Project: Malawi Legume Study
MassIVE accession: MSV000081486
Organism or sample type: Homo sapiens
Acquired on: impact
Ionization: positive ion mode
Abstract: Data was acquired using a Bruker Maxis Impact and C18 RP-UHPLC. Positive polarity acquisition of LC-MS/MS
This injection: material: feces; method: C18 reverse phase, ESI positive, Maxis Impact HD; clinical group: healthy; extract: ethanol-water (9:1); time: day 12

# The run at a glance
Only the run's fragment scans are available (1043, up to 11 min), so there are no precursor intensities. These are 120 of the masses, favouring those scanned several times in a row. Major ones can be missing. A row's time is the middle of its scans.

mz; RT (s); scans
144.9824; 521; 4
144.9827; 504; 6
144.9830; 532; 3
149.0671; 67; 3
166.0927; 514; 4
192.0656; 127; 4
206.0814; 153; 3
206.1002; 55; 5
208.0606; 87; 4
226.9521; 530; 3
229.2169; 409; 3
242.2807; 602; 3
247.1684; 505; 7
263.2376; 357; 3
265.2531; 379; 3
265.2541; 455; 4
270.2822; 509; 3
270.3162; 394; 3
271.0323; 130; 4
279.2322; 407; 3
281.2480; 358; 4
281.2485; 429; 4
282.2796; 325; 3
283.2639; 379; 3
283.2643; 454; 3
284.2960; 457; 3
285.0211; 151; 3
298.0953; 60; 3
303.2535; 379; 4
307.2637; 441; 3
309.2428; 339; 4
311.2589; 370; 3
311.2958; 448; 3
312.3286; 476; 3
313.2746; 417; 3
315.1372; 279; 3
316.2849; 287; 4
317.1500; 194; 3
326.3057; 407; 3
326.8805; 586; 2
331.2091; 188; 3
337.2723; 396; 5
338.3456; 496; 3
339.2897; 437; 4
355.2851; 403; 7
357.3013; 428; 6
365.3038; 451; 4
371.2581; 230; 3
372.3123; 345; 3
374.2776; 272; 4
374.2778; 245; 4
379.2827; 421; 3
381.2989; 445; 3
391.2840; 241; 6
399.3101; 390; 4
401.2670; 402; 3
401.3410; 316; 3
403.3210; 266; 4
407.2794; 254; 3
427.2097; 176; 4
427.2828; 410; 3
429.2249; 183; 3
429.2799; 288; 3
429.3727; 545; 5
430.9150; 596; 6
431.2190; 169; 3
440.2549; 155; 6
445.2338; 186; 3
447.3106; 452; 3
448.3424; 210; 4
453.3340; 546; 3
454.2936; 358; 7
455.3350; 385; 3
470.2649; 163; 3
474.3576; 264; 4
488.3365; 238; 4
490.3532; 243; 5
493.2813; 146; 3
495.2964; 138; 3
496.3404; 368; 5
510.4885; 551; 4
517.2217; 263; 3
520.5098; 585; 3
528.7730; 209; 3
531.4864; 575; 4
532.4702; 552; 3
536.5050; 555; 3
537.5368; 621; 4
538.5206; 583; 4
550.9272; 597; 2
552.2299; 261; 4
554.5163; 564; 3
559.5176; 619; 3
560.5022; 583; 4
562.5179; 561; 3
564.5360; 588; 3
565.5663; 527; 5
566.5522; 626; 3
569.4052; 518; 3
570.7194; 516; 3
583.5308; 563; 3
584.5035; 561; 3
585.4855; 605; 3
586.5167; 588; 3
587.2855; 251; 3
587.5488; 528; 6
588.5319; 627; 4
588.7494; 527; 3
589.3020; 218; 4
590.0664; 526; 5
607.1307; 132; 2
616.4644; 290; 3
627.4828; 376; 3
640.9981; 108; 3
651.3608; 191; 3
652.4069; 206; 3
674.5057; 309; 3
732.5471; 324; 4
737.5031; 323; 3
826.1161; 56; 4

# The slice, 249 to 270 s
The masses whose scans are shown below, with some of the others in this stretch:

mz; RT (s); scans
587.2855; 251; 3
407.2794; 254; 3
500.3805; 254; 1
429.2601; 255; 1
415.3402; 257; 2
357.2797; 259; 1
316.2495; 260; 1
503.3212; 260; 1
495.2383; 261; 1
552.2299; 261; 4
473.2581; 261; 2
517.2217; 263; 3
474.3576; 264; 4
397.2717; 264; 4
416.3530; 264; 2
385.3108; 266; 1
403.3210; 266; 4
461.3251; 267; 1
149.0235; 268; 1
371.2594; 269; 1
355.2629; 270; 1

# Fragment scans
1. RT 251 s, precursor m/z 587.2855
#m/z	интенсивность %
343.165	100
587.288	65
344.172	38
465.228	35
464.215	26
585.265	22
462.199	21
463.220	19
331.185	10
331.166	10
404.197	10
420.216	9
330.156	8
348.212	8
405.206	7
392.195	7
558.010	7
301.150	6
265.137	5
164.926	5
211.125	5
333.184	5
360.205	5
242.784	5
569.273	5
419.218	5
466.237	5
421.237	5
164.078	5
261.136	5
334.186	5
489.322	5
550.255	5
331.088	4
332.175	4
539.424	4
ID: Ion formula probably C33H39N4O6+. Confidence 0.54.
Peaks:
587.288: C33H39N4O6+ (precursor)
569.273: C33H37N4O5+ (H2O lost)
466.237: C31H32NO3+ (C2H7N3O3 lost)
420.216: C26H30NO4+ (C7H9N3O2 lost)
419.218: C22H31N2O6+ (C11H8N2 lost)
404.197: C24H26N3O3+ (C9H13NO3 lost)
392.195: C23H26N3O3+ (C10H13NO3 lost)
348.212: C15H30N3O6+
343.165: C19H23N2O4+
332.175: C21H22N3O+
331.185: C15H27N2O6+
331.166: C18H23N2O4+
301.150: C12H21N4O5+
Chance of each structure for C33H38N4O6 [M+H]+:
Phycourobilin, C=CC1=C(C)C(CC2=NC(=Cc3[nH]c(CC4NC(=O)C(C)=C4C=C)c(C)c3CCC(=O)O)C(CCC(=O)O)=C2C)NC1=O: 15%
C=CC1=C(C)C(Cc2[nH]c(C=c3[nH]c(=CC4=NC(=O)C(C)C4=CC)c(C)c3CCC(=O)O)c(CCC(=O)O)c2C)NC1=O: 6%
none of these: 79%

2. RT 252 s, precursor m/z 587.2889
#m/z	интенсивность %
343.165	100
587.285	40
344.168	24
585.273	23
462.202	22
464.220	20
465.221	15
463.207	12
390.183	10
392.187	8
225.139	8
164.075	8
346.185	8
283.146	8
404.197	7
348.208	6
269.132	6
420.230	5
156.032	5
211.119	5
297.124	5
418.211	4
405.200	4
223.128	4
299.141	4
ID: Ion C33H39N4O6+, likely [M+H]+ of C33H38N4O6; structure open. Confidence 0.90. Class: Tetrapyrroles and derivatives. A better scan would help confirm this.
Peaks:
587.285: C33H39N4O6+ (precursor)
462.202: C26H28N3O5+ (C7H11NO lost)
418.211: C25H28N3O3+ (C8H11NO3 lost)
405.200: C21H29N2O6+ (C12H10N2 lost)
404.197: C24H26N3O3+ (C9H13NO3 lost)
392.187: C24H26NO4+ (C9H13N3O2 lost)
348.208: C22H26N3O+
343.165: C19H23N2O4+
299.141: C17H19N2O3+
297.124: C17H17N2O3+
269.132: C21H17+
225.139: C15H17N2+
223.128: C8H19N2O5+
211.119: C9H15N4O2+
Chance of each structure for C33H38N4O6 [M+H]+:
C=CC1=C(C)C(Cc2[nH]c(C=c3[nH]c(=CC4=NC(=O)C(C)C4=CC)c(C)c3CCC(=O)O)c(CCC(=O)O)c2C)NC1=O: 38%
none of these: 62%

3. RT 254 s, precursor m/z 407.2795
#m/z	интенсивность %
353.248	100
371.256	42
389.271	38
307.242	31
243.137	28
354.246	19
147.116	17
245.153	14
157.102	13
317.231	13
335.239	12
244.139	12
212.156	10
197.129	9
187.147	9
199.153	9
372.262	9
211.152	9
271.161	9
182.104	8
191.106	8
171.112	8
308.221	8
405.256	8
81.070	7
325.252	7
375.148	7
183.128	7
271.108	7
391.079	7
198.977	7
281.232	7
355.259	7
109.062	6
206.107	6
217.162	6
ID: Ion formula C24H39O5+; adduct and structure open. Confidence 1.00. Class: Steroids and steroid derivatives.
Peaks:
353.248: C24H33O2+ (3 H2O lost)
335.239: C24H31O+
325.252: C23H33O+
317.231: C17H33O5+ (C7H6 lost)
307.242: C23H31+
245.153: C16H21O2+ (C8H18O3 lost)
191.106: C12H15O2+
187.147: C14H19+
157.102: C12H13+
147.116: C11H15+
81.070: C6H9+
Chance of each structure for C24H38O5 [M+H]+:
3-alpha-7-beta-12-keto, CC(CCC(=O)O)C1CCC2C3C(O)CC4CC(O)CCC4(C)C3CC(=O)C12C: 23%
7-Ketodeoxycholic acid, CC(CCC(=O)O)C1CCC2C3C(=O)CC4CC(O)CCC4(C)C3CC(O)C12C: 5%
3alpha,12beta-Dihydroxy-11-oxo-5beta-cholan-24-oic Acid, CC(CCC(=O)O)C1CCC2C3CCC4CC(O)CCC4(C)C3C(=O)C(O)C12C: 4%
none of these: 68%

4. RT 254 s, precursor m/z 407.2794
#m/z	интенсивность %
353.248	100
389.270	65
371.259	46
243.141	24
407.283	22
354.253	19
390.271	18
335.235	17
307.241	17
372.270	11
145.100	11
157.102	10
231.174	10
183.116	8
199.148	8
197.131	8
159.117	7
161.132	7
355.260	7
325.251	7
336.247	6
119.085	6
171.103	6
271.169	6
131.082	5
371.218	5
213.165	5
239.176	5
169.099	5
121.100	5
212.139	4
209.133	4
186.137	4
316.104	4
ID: Tentative: 3-alpha-7-beta-12-keto (C24H38O5, [M+H]+), CC(CCC(=O)O)C1CCC2C3C(O)CC4CC(O)CCC4(C)C3CC(=O)C12C, or a close isomer. The isomer 7-Ketodeoxycholic acid (CC(CCC(=O)O)C1CCC2C3C(=O)CC4CC(O)CCC4(C)C3CC(O)C12C) fits about as well.
Peaks:
407.283: C24H39O5+ (precursor)
389.270: C24H37O4+ (H2O lost)
371.259: C24H35O3+ (2 H2O lost)
353.248: C24H33O2+ (3 H2O lost)
307.241: C23H31+
231.174: C16H23O+ (C8H16O4 lost)
199.148: C15H19+
183.116: C14H15+
161.132: C12H17+
159.117: C12H15+
119.085: C9H11+

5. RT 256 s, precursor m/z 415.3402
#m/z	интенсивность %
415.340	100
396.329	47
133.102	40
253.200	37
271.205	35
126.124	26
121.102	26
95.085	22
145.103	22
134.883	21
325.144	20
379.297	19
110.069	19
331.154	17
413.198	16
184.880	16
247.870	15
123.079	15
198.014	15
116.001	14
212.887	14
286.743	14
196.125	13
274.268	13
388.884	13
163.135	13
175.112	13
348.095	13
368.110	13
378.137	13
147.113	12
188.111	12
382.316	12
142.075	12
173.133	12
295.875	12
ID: By mass alone: 173.133 C13H17+, 121.102 C9H13+, 95.085 C7H11+.

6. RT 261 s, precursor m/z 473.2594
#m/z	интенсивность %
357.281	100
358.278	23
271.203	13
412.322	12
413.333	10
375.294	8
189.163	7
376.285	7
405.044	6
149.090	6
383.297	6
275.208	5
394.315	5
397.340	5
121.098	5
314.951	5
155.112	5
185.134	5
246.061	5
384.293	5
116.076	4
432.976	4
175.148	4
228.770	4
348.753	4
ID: Ion C24H41O7S+, likely [M+H]+ of C24H40O7S; structure open. Confidence 0.80. Class: Steroids and steroid derivatives. A better scan would help confirm this.
Peaks:
357.281: C21H41O2S+ (C3O5 lost)
189.163: C14H21+
175.148: C13H19+

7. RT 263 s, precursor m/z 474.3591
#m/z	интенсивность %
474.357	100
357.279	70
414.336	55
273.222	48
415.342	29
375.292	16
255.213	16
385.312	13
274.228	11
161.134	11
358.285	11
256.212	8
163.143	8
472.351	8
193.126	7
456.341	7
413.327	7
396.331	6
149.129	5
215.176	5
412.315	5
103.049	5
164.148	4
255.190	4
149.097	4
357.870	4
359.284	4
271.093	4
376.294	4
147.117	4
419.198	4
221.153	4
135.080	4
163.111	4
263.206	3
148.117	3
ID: Ion formula C29H48NO4+; adduct and structure open. Confidence 0.96. Class: Steroids and steroid derivatives.
Peaks:
415.342: C27H45NO2+•
414.336: C27H44NO2+ (C2H4O2 lost)
385.312: C26H41O2+ (C3H7NO2 lost)
375.292: C27H37N+•
357.279: C24H37O2+ (C5H11NO2 lost)
273.222: C19H29O+
221.153: C14H21O2+
163.111: C11H15O+
149.097: C10H13O+
147.117: C11H15+
135.080: C9H11O+

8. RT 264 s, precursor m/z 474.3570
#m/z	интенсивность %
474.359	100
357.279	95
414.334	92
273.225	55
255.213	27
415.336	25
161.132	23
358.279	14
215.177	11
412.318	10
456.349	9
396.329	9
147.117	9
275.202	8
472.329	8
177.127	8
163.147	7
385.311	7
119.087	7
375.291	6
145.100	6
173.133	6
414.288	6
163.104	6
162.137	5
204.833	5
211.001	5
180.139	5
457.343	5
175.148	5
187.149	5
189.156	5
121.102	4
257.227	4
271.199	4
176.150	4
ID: Ion formula probably C29H48NO4+. Confidence 0.57. Class: Steroids and steroid derivatives.
Peaks:
474.359: C29H48NO4+ (precursor)
456.349: C29H46NO3+ (H2O lost)
414.334: C27H44NO2+ (C2H4O2 lost)
385.311: C26H41O2+ (C3H7NO2 lost)
375.291: C24H39O3+ (C5H9NO lost)
357.279: C24H37O2+ (C5H11NO2 lost)
275.202: C18H27O2+ (C11H21NO2 lost)
257.227: C19H29+
180.139: C11H18NO+
177.127: C12H17O+
175.148: C13H19+
173.133: C13H17+
163.147: C12H19+
161.132: C12H17+
147.117: C11H15+
121.102: C9H13+

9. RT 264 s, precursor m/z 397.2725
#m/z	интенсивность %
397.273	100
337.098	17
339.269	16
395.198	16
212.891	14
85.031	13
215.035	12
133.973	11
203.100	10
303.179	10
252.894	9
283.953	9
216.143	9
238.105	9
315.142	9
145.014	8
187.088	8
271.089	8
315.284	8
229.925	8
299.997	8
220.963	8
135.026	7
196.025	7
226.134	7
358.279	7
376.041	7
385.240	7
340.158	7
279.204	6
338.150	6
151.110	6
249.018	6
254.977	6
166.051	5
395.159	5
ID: Ion formula C24H38NaO3+; adduct and structure open. Another ion of the same compound would help confirm this.

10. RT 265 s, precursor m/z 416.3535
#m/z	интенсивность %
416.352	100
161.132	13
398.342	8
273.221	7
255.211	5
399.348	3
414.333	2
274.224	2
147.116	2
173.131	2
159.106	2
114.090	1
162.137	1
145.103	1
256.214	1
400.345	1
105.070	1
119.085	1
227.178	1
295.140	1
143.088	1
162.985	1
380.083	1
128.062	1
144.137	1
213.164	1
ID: C27H45NO2, [M+H]+: Tomatidine or an isomer (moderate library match). CC1CCC2(NC1)OC1CC3C4CCC5CC(O)CCC5(C)C4CCC3(C)C1C2C. Class: Lipids and lipid-like molecules > Steroids and steroid derivatives.
Peaks:
416.352: C27H46NO2+ (precursor)
398.342: C27H44NO+ (H2O lost)
273.221: C19H29O+ (C8H17NO lost)
255.211: C19H27+ (C8H19NO2 lost)
161.132: C12H17+

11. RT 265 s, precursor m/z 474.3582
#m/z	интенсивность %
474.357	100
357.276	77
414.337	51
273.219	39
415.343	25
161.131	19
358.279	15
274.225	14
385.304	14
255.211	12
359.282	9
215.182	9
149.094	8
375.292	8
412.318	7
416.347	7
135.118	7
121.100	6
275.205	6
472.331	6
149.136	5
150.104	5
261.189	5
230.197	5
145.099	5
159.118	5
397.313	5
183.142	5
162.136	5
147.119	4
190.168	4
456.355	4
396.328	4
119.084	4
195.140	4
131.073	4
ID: Ion formula C29H48NO4+; adduct and structure open. A better scan would help confirm this.

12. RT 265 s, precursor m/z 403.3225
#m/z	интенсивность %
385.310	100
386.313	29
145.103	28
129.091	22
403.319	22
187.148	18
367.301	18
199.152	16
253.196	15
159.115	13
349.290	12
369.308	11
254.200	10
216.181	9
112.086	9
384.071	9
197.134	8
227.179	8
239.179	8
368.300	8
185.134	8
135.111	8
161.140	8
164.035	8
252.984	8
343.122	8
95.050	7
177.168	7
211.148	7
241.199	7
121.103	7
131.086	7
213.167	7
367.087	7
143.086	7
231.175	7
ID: Ion formula probably C26H43O3+. Confidence 0.88.
Peaks:
403.319: C26H43O3+ (precursor)
385.310: C26H41O2+ (H2O lost)
367.301: C26H39O+ (2 H2O lost)
349.290: C26H37+ (3 H2O lost)
231.175: C16H23O+ (C10H20O2 lost)
227.179: C17H23+ (C9H20O3 lost)
211.148: C16H19+
187.148: C14H19+
143.086: C11H11+
131.086: C10H11+
129.091: C7H13O2+
95.050: C6H7O+

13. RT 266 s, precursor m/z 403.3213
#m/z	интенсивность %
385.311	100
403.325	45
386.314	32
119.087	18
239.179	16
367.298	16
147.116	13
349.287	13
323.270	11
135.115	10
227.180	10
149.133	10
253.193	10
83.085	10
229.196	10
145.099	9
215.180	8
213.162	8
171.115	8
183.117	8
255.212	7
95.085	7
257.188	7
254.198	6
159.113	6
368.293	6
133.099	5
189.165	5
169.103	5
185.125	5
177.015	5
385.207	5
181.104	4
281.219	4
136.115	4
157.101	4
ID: Ion formula C26H43O3+; adduct and structure open. A better scan would help confirm this. Confidence 0.95.
Peaks:
403.325: C26H43O3+ (precursor)
385.311: C26H41O2+ (H2O lost)
367.298: C26H39O+ (2 H2O lost)
229.196: C17H25+ (C9H18O3 lost)
227.180: C17H23+ (C9H20O3 lost)
215.180: C16H23+ (C10H20O3 lost)
183.117: C14H15+
157.101: C12H13+
149.133: C11H17+
95.085: C7H11+
83.085: C6H11+

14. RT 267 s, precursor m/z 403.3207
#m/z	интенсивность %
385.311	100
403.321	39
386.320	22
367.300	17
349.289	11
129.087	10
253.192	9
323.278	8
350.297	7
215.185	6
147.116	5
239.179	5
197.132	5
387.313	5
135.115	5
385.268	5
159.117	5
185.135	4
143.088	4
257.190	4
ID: Tentatively CC(CCC(O)CCO)C1CCC2C3C(O)CC4CC(O)CCC4(C)C3CC(O)C12C or a related isomer (C26H46O5, [M+H-2H2O]+). Confidence 0.62. Class: Steroids and steroid derivatives.
Peaks:
403.321: C26H43O3+ (precursor)
386.320: C26H42O2+•
385.311: C26H41O2+ (H2O lost)
367.300: C26H39O+ (2 H2O lost)
349.289: C26H37+ (3 H2O lost)
257.190: C18H25O+ (C8H18O2 lost)
197.132: C15H17+
159.117: C12H15+
147.116: C11H15+

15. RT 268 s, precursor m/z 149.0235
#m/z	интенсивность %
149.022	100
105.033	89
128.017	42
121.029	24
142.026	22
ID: Ion formula C8H5O3+; adduct and structure open. Confidence 0.98.
Peaks:
149.022: C8H5O3+ (precursor)
121.029: C7H5O2+ (CO lost)
105.033: C7H5O+ (CO2 lost)

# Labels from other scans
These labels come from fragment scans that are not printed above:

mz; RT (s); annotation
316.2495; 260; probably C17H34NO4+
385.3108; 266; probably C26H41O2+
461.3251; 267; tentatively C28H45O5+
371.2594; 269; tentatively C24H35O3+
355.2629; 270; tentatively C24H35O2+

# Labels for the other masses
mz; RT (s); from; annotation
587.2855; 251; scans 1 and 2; probably C33H38N4O6 [M+H]+
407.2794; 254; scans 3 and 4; tentatively 3-alpha-7-beta-12-keto or an isomer, C24H38O5 [M+H]+
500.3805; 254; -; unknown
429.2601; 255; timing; probably [M+Na]+ of the molecule that gives 407.2794 (tentatively 3-alpha-7-beta-12-keto or an isomer)
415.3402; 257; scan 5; unknown
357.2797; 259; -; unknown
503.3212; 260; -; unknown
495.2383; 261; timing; probably [M+Na]+ of the molecule that gives 473.2581 (C24H40O7S)
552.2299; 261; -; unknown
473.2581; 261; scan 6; probably C24H40O7S [M+H]+
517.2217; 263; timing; probably [M+2Na-H]+ of the molecule that gives 473.2581 (C24H40O7S)
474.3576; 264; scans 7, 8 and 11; C29H48NO4+
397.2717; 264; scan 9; probably C24H38NaO3+
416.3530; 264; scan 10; tentatively Tomatidine or an isomer, C27H45NO2 [M+H]+
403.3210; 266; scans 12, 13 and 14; tentatively CC(CCC(O)CCO)C1CCC2C3C(O)CC4CC(O)CCC4(C)C3CC(O)C12C or an isomer, C26H46O5 [M+H-2H2O]+
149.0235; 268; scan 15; C8H5O3+

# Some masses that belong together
- At 254 s, 2 masses probably come from one molecule, tentatively 3-alpha-7-beta-12-keto or an isomer (C24H38O5): 407.2794 [M+H]+ and 429.2601 [M+Na]+.
- At 261 s, 3 masses probably come from one molecule, C24H40O7S: 473.2581 [M+H]+, 495.2383 [M+Na]+ and 517.2217 [M+2Na-H]+.